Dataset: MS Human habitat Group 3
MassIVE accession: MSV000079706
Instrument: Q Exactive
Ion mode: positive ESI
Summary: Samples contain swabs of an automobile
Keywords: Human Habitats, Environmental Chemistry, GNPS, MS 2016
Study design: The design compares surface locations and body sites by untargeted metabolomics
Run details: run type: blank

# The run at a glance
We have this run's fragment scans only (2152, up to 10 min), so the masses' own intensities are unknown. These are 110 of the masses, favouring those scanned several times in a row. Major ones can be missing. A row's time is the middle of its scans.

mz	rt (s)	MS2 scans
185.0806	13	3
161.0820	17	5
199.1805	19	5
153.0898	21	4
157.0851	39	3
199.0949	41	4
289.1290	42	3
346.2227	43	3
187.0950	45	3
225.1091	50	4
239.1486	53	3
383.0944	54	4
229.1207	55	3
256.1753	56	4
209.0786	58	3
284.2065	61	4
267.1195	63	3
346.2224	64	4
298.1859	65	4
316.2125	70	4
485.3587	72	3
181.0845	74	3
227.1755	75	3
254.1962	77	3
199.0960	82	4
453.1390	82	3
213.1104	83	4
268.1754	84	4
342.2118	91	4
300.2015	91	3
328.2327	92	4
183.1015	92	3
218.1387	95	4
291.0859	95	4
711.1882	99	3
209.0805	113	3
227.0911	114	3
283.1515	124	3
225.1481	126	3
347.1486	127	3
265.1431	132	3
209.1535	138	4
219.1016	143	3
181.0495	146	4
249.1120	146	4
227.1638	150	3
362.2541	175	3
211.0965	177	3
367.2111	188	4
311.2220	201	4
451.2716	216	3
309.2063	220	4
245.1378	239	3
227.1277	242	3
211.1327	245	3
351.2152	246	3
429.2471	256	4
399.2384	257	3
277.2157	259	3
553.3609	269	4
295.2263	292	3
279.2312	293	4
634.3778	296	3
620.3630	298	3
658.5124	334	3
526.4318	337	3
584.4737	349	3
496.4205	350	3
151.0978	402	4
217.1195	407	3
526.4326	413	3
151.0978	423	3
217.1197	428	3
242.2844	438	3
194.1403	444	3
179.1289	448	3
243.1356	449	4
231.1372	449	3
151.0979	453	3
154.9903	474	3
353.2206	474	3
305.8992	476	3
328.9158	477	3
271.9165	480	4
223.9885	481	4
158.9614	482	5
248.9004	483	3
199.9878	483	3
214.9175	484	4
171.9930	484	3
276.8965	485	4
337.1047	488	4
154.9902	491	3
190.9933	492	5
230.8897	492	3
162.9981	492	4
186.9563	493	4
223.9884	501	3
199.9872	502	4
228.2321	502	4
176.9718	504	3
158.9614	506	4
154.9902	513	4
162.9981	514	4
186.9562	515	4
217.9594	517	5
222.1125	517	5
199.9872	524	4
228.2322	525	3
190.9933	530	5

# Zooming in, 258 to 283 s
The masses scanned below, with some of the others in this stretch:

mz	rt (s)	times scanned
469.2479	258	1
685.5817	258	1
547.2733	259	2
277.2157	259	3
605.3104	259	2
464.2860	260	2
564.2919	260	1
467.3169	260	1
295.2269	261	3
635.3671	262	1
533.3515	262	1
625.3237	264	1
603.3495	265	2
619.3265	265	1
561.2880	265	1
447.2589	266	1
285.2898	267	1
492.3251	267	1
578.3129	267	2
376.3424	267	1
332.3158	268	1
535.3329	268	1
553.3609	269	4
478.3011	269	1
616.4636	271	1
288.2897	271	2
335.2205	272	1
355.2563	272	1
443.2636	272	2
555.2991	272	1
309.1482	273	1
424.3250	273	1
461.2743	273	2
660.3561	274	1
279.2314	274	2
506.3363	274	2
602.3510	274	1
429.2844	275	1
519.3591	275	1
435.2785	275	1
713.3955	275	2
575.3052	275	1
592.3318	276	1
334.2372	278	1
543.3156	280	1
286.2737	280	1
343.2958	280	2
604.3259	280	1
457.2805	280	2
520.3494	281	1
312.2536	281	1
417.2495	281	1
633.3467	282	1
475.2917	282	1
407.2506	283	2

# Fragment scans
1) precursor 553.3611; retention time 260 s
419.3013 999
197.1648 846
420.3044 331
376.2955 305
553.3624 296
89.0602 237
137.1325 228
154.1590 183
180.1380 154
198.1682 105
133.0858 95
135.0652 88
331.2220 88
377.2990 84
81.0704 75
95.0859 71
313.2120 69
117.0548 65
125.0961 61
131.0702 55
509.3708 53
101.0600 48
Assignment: Formula candidates: C26H54N2O8P+, score 0.53. The first would be C26H53N2O8P as [M+H]+. If C26H54N2O8P+: peaks explained: 509.3708 C25H54N2O6P+, 331.2220 C16H31N2O5+, 313.2120 C16H29N2O4+, 197.1648 C11H21N2O+, 180.1380 C11H18NO+, 154.1590 C10H20N+, 137.1325 C10H17+, 135.0652 C5H11O4+, 131.0702 C6H11O3+, 125.0961 C8H13O+, 117.0548 C5H9O3+, 101.0600 C5H9O2+, 95.0859 C7H11+, 89.0602 C4H9O2+, 81.0704 C6H9+. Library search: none.

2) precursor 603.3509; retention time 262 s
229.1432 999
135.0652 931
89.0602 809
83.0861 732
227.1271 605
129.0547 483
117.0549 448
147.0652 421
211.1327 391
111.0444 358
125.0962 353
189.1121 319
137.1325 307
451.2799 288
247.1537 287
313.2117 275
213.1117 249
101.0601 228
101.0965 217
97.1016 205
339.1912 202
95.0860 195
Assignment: Fragments with one fitting formula: 137.1325 C10H17+, 129.0547 C6H9O3+, 125.0962 C8H13O+, 117.0549 C5H9O3+, 111.0444 C6H7O2+, 101.0965 C6H13O+, 101.0601 C5H9O2+, 97.1016 C7H13+, 95.0860 C7H11+, 89.0602 C4H9O2+, 83.0861 C6H11+. Commonly read as 89.0602 (polyethylene glycol unit), though other structures fit. Formula: undetermined. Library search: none.

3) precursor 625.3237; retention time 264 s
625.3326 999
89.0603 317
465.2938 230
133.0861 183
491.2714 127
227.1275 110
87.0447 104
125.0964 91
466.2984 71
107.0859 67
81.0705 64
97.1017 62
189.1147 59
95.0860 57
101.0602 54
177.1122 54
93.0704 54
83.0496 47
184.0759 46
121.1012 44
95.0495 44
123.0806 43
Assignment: Fragments with one fitting formula: 125.0964 C8H13O+, 123.0806 C8H11O+, 121.1012 C9H13+, 107.0859 C8H11+, 101.0602 C5H9O2+, 97.1017 C7H13+, 95.0860 C7H11+, 95.0495 C6H7O+, 93.0704 C7H9+, 89.0603 C4H9O2+, 87.0447 C4H7O2+, 83.0496 C5H7O+, 81.0705 C6H9+. Commonly read as 89.0603 (polyethylene glycol unit), though other structures fit. Formula: undetermined. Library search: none.

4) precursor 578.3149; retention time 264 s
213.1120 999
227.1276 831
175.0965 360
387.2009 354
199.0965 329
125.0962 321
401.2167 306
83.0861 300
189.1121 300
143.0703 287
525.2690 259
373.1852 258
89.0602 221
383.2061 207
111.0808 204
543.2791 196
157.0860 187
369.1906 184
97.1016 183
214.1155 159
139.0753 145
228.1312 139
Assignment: Best ion formula, uncertain: C27H48NO12+.
Annotated peaks: 83.0861 C6H11+; 89.0602 C4H9O2+; 97.1016 C7H13+; 111.0808 C7H11O+; 125.0962 C8H13O+; 139.0753 C8H11O2+; 143.0703 C7H11O3+; 157.0860 C8H13O3+; 175.0965 C8H15O4+; 189.1121 C9H17O4+; 199.0965 C10H15O4+; 213.1120 C11H17O4+; 227.1276 C12H19O4+; 369.1906 C19H29O7+; 373.1852 C18H29O8+; 383.2061 C20H31O7+; 387.2009 C19H31O8+; 401.2167 C20H33O8+; 525.2690 C27H41O10+; 543.2791 C27H43O11+

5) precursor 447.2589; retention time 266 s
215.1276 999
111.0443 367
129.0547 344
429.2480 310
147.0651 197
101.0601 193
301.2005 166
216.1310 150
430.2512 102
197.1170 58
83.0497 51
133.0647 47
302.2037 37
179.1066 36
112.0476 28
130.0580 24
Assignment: Ion C22H39O9+, likely [M+H]+ of C22H38O9; structure open. Estimated probability 0.95.
Annotated peaks: 83.0497 C5H7O+; 101.0601 C5H9O2+; 111.0443 C6H7O2+; 129.0547 C6H9O3+; 133.0647 C9H9O+; 147.0651 C6H11O4+; 197.1170 C11H17O3+; 215.1276 C11H19O4+; 301.2005 C16H29O5+; 429.2480 C22H37O8+

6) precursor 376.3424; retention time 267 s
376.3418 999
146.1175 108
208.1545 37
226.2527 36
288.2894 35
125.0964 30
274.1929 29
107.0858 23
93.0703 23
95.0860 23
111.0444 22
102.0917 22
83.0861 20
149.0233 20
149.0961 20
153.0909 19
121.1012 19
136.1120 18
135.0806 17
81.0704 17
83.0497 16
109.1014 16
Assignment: Formula candidates: C21H46NO4+, score 0.84. If C21H46NO4+: assigned product ions: 288.2894 C17H38NO2+, 226.2527 C15H32N+, 208.1545 C9H22NO4+, 153.0909 C9H13O2+, 149.0961 C10H13O+, 135.0806 C9H11O+, 125.0964 C8H13O+, 121.1012 C9H13+, 111.0444 C6H7O2+, 109.1014 C8H13+, 107.0858 C8H11+, 95.0860 C7H11+, 93.0703 C7H9+, 83.0861 C6H11+, 83.0497 C5H7O+, 81.0704 C6H9+. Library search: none.

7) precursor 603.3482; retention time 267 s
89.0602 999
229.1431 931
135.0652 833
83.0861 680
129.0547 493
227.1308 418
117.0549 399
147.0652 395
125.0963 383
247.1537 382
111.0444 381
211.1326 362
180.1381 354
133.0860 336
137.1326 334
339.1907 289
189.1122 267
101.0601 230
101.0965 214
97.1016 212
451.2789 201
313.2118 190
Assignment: Fragments with one fitting formula: 137.1326 C10H17+, 129.0547 C6H9O3+, 125.0963 C8H13O+, 117.0549 C5H9O3+, 111.0444 C6H7O2+, 101.0965 C6H13O+, 101.0601 C5H9O2+, 97.1016 C7H13+, 89.0602 C4H9O2+, 83.0861 C6H11+. Commonly read as 89.0602 (polyethylene glycol unit), though other structures fit. Formula candidates: C29H51N2O11+, score 0.46. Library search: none.

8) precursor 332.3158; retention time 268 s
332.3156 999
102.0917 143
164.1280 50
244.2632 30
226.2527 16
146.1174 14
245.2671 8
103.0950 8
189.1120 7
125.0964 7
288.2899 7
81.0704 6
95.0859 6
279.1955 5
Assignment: Ion C19H42NO3+, likely [M]+ of C19H42NO3; structure open. Estimated probability 0.95. Class: Organonitrogen compounds.
Structure candidates for C19H42NO3 [M]+, most likely first: CCCCCCCCCCCC[N+](C)(CCO)CCOCCO (in silico) (0.19); dodecyl-bis(2-hydroxyethyl)-(3-hydroxypropyl)azanium, CCCCCCCCCCCC[N+](CCO)(CCO)CCCO (0.04); something else (0.77)
Annotated peaks: 81.0704 C6H9+; 95.0859 C7H11+; 102.0917 C5H12NO+; 125.0964 C8H13O+; 146.1174 C7H16NO2+; 164.1280 C7H18NO3+; 226.2527 C15H32N+; 244.2632 C15H34NO+; 288.2899 C17H38NO2+; 332.3156 C19H42NO3+ precursor

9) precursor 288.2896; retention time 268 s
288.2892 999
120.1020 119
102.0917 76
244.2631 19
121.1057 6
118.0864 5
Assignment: Tentatively dodecyl-bis(2-hydroxyethyl)-methylazanium, CCCCCCCCCCCC[N+](C)(CCO)CCO or a related isomer (C17H38NO2, [M]+). Estimated probability 0.54. Class: Organonitrogen compounds.
Annotated peaks: 102.0917 C5H12NO+; 118.0864 C5H12NO2+; 120.1020 C5H14NO2+; 244.2631 C15H34NO+; 288.2892 C17H38NO2+ precursor

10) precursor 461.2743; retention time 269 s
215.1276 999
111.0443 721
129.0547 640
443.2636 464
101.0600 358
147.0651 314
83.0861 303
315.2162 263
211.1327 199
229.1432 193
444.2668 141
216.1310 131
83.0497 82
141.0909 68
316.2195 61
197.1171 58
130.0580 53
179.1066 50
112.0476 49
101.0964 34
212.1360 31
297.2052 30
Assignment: Ion C23H41O9+, likely [M+H]+ of C23H40O9; structure open. Estimated probability 0.86.
Annotated peaks: 83.0497 C5H7O+; 83.0861 C6H11+; 101.0600 C5H9O2+; 111.0443 C6H7O2+; 129.0547 C6H9O3+; 141.0909 C8H13O2+; 147.0651 C6H11O4+; 179.1066 C11H15O2+; 197.1171 C11H17O3+; 211.1327 C12H19O3+; 215.1276 C11H19O4+; 229.1432 C12H21O4+; 315.2162 C17H31O5+; 443.2636 C23H39O8+

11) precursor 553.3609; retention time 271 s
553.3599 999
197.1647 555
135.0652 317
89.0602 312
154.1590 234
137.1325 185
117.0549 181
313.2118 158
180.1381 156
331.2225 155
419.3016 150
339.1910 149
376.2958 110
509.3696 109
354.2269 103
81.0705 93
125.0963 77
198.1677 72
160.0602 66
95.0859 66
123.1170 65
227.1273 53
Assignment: Fragments with one fitting formula: 154.1590 C10H20N+, 137.1325 C10H17+, 125.0963 C8H13O+, 123.1170 C9H15+, 117.0549 C5H9O3+, 95.0859 C7H11+, 89.0602 C4H9O2+, 81.0705 C6H9+. Commonly read as 89.0602 (polyethylene glycol unit), though other structures fit. Formula: undetermined. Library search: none.

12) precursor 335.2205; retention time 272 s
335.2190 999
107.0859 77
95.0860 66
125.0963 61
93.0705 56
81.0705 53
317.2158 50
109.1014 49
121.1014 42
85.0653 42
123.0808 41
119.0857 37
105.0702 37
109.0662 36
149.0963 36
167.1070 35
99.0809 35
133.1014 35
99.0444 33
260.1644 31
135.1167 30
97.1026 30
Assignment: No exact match. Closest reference: FA 18:3;O2 ([M+H-H2O]+ 293.2111), shifted by +42.0106 (+C2H2O). That gives C20H31O4+. Treat the relationship as a lead only.
Annotated peaks: 81.0705 C6H9+; 85.0653 C5H9O+; 93.0705 C7H9+; 95.0860 C7H11+; 99.0444 C5H7O2+; 105.0702 C8H9+; 107.0859 C8H11+; 109.1014 C8H13+; 119.0857 C9H11+; 121.1014 C9H13+; 123.0808 C8H11O+; 125.0963 C8H13O+; 135.1167 C10H15+; 149.0963 C10H13O+; 167.1070 C10H15O2+; 335.2190 C20H31O4+ precursor

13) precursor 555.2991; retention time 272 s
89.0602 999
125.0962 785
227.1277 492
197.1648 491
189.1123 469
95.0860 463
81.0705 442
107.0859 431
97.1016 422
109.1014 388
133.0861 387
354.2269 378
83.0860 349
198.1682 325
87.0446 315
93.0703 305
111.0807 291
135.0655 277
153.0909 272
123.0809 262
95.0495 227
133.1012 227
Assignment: Fragments with one fitting formula: 135.0655 C5H11O4+, 125.0962 C8H13O+, 123.0809 C8H11O+, 111.0807 C7H11O+, 109.1014 C8H13+, 107.0859 C8H11+, 97.1016 C7H13+, 95.0860 C7H11+, 95.0495 C6H7O+, 93.0703 C7H9+, 89.0602 C4H9O2+, 87.0446 C4H7O2+, 83.0860 C6H11+, 81.0705 C6H9+. Commonly read as 89.0602 (polyethylene glycol unit), though other structures fit. Formula candidates: C29H47O8S+, score 0.22; C25H47O13+, score 0.15. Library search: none.

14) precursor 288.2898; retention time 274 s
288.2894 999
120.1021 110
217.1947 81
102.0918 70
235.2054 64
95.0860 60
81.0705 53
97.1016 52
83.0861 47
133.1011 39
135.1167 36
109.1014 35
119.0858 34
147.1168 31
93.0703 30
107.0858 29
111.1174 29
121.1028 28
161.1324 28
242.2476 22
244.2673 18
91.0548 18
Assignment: The ion is C17H38NO2+.

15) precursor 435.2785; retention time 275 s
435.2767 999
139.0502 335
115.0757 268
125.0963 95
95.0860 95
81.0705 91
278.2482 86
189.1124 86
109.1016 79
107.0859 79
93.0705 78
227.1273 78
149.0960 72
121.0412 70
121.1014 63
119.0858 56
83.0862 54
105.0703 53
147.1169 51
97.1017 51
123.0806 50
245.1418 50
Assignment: Fragments with one fitting formula: 149.0960 C10H13O+, 147.1169 C11H15+, 139.0502 C6H7N2O2+, 125.0963 C8H13O+, 123.0806 C8H11O+, 121.1014 C9H13+, 119.0858 C9H11+, 115.0757 C6H11O2+, 109.1016 C8H13+, 107.0859 C8H11+, 105.0703 C8H9+, 97.1017 C7H13+, 95.0860 C7H11+, 93.0705 C7H9+, 83.0862 C6H11+, 81.0705 C6H9+. Formula: undetermined. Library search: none.

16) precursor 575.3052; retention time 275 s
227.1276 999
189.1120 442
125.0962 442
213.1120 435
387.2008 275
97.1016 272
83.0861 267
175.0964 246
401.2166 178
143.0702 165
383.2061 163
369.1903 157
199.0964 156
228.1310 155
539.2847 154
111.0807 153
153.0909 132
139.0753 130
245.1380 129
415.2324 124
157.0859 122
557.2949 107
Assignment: Best ion formula, uncertain: C28H47O12+.
Annotated peaks: 83.0861 C6H11+; 97.1016 C7H13+; 111.0807 C7H11O+; 125.0962 C8H13O+; 139.0753 C8H11O2+; 143.0702 C7H11O3+; 153.0909 C9H13O2+; 157.0859 C8H13O3+; 175.0964 C8H15O4+; 189.1120 C9H17O4+; 199.0964 C10H15O4+; 213.1120 C11H17O4+; 227.1276 C12H19O4+; 245.1380 C12H21O5+; 369.1903 C19H29O7+; 383.2061 C20H31O7+; 387.2008 C19H31O8+; 401.2166 C20H33O8+; 415.2324 C21H35O8+; 539.2847 C28H43O10+; 557.2949 C28H45O11+

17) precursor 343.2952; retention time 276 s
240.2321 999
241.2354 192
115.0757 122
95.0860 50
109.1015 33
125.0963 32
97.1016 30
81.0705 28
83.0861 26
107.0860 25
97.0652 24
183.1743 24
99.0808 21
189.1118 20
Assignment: The ion is C19H39N2O3+. Estimated probability 1.00.
Annotated peaks: 95.0860 C7H11+; 115.0757 C6H11O2+; 240.2321 C15H30NO+

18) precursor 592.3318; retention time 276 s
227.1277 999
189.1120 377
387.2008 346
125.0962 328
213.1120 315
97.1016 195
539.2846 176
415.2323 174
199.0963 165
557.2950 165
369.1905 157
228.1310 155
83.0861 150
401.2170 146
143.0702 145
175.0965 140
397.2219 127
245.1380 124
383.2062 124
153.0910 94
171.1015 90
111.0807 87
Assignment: Best ion formula, uncertain: C28H50NO12+.
Annotated peaks: 83.0861 C6H11+; 97.1016 C7H13+; 111.0807 C7H11O+; 125.0962 C8H13O+; 143.0702 C7H11O3+; 153.0910 C9H13O2+; 171.1015 C9H15O3+; 175.0965 C8H15O4+; 189.1120 C9H17O4+; 199.0963 C10H15O4+; 213.1120 C11H17O4+; 227.1277 C12H19O4+; 245.1380 C12H21O5+; 369.1905 C19H29O7+; 383.2062 C20H31O7+; 387.2008 C19H31O8+; 397.2219 C21H33O7+; 401.2170 C20H33O8+; 415.2323 C21H35O8+; 539.2846 C28H43O10+; 557.2950 C28H45O11+

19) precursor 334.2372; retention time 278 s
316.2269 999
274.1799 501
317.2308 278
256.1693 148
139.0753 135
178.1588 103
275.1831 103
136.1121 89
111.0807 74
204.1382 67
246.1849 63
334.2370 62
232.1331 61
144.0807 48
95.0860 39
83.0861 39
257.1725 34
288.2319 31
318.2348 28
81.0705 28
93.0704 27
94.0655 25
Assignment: The ion is C20H32NO3+. Estimated probability 1.00.
Annotated peaks: 111.0807 C7H11O+; 136.1121 C9H14N+; 139.0753 C8H11O2+; 144.0807 C10H10N+; 178.1588 C12H20N+; 204.1382 C13H18NO+; 232.1331 C14H18NO2+; 246.1849 C16H24NO+; 256.1693 C17H22NO+; 274.1799 C17H24NO2+; 316.2269 C20H30NO2+; 334.2370 C20H32NO3+ precursor

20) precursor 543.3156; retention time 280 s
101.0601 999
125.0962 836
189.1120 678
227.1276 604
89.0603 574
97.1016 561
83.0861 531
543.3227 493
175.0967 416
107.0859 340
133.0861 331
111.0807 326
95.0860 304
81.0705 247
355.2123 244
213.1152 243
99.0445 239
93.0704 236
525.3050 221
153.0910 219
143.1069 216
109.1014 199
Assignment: Best ion formula, uncertain: C28H47O10+. Estimated probability 0.88.
Annotated peaks: 81.0705 C6H9+; 83.0861 C6H11+; 89.0603 C4H9O2+; 93.0704 C7H9+; 95.0860 C7H11+; 97.1016 C7H13+; 99.0445 C5H7O2+; 101.0601 C5H9O2+; 107.0859 C8H11+; 109.1014 C8H13+; 111.0807 C7H11O+; 125.0962 C8H13O+; 143.1069 C8H15O2+; 153.0910 C9H13O2+; 175.0967 C8H15O4+; 189.1120 C9H17O4+; 227.1276 C12H19O4+; 355.2123 C19H31O6+; 525.3050 C28H45O9+; 543.3227 C28H47O10+ precursor

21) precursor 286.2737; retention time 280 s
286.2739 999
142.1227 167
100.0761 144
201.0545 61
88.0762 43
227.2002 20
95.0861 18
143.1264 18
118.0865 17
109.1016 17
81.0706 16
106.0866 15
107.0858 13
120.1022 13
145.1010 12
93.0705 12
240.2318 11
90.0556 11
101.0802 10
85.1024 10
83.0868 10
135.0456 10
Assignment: Ion C17H36NO2+, likely [M+H]+ of C17H35NO2; structure open. Estimated probability 0.71.
Annotated peaks: 81.0706 C6H9+; 88.0762 C4H10NO+; 90.0556 C3H8NO2+; 93.0705 C7H9+; 95.0861 C7H11+; 100.0761 C5H10NO+; 106.0866 C4H12NO2+; 107.0858 C8H11+; 109.1016 C8H13+; 118.0865 C5H12NO2+; 120.1022 C5H14NO2+; 142.1227 C8H16NO+; 227.2002 C14H27O2+; 240.2318 C15H30NO+; 286.2739 C17H36NO2+ precursor

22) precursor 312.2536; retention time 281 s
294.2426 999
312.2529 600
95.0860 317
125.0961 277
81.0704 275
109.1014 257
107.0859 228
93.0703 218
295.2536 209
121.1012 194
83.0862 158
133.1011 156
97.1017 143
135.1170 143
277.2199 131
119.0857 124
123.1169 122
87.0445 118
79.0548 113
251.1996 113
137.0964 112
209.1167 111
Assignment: The ion is C18H34NO3+. Estimated probability 1.00.
Annotated peaks: 79.0548 C6H7+; 81.0704 C6H9+; 83.0862 C6H11+; 87.0445 C4H7O2+; 93.0703 C7H9+; 95.0860 C7H11+; 97.1017 C7H13+; 107.0859 C8H11+; 109.1014 C8H13+; 119.0857 C9H11+; 121.1012 C9H13+; 123.1169 C9H15+; 125.0961 C8H13O+; 135.1170 C10H15+; 137.0964 C9H13O+; 294.2426 C18H32NO2+; 312.2529 C18H34NO3+ precursor

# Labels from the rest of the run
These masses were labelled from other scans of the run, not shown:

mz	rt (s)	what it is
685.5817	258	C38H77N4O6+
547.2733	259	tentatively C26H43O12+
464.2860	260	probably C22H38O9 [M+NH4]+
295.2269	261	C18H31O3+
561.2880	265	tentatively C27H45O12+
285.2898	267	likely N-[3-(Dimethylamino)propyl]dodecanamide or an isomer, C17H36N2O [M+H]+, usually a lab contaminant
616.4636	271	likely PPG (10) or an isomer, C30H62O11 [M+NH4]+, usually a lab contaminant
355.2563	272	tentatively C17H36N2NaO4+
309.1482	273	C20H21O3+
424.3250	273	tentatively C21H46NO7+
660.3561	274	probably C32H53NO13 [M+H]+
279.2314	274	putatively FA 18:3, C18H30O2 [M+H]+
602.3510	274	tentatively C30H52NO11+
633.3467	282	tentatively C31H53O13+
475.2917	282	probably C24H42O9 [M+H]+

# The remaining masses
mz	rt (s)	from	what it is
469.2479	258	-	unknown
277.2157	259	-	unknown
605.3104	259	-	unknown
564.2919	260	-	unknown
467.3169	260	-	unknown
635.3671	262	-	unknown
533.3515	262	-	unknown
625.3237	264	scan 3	unknown
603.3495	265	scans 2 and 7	unknown
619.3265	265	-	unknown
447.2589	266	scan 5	probably C22H38O9 [M+H]+
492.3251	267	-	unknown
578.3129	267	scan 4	tentatively C27H48NO12+
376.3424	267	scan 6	unknown
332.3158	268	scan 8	probably C19H42NO3 [M]+
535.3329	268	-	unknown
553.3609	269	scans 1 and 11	unknown
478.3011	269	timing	probably [M+NH4]+ of the molecule that gives 461.2743 (C23H40O9)
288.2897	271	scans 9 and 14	tentatively dodecyl-bis(2-hydroxyethyl)-methylazanium or an isomer, C17H38NO2 [M]+, usually a lab contaminant
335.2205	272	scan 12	C20H31O4+
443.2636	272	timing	probably [M+H-H2O]+ of the molecule that gives 461.2743 (C23H40O9)
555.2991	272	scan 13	unknown
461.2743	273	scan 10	probably C23H40O9 [M+H]+
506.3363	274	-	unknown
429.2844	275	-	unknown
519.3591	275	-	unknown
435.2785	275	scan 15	unknown
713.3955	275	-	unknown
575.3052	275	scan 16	tentatively C28H47O12+
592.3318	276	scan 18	tentatively C28H50NO12+
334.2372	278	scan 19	C20H32NO3+
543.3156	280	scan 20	tentatively C28H47O10+
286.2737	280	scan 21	probably C17H35NO2 [M+H]+
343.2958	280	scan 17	C19H39N2O3+
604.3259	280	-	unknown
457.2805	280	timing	probably [M+H-H2O]+ of the molecule that gives 475.2917 (C24H42O9)
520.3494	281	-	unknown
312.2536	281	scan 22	C18H34NO3+
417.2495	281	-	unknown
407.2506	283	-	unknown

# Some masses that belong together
- At 273 s, 3 masses probably come from one molecule, C23H40O9: 461.2743 [M+H]+, 478.3011 [M+NH4]+ and 443.2636 [M+H-H2O]+.
- At 282 s, 2 masses probably come from one molecule, C24H42O9: 475.2917 [M+H]+ and 457.2805 [M+H-H2O]+.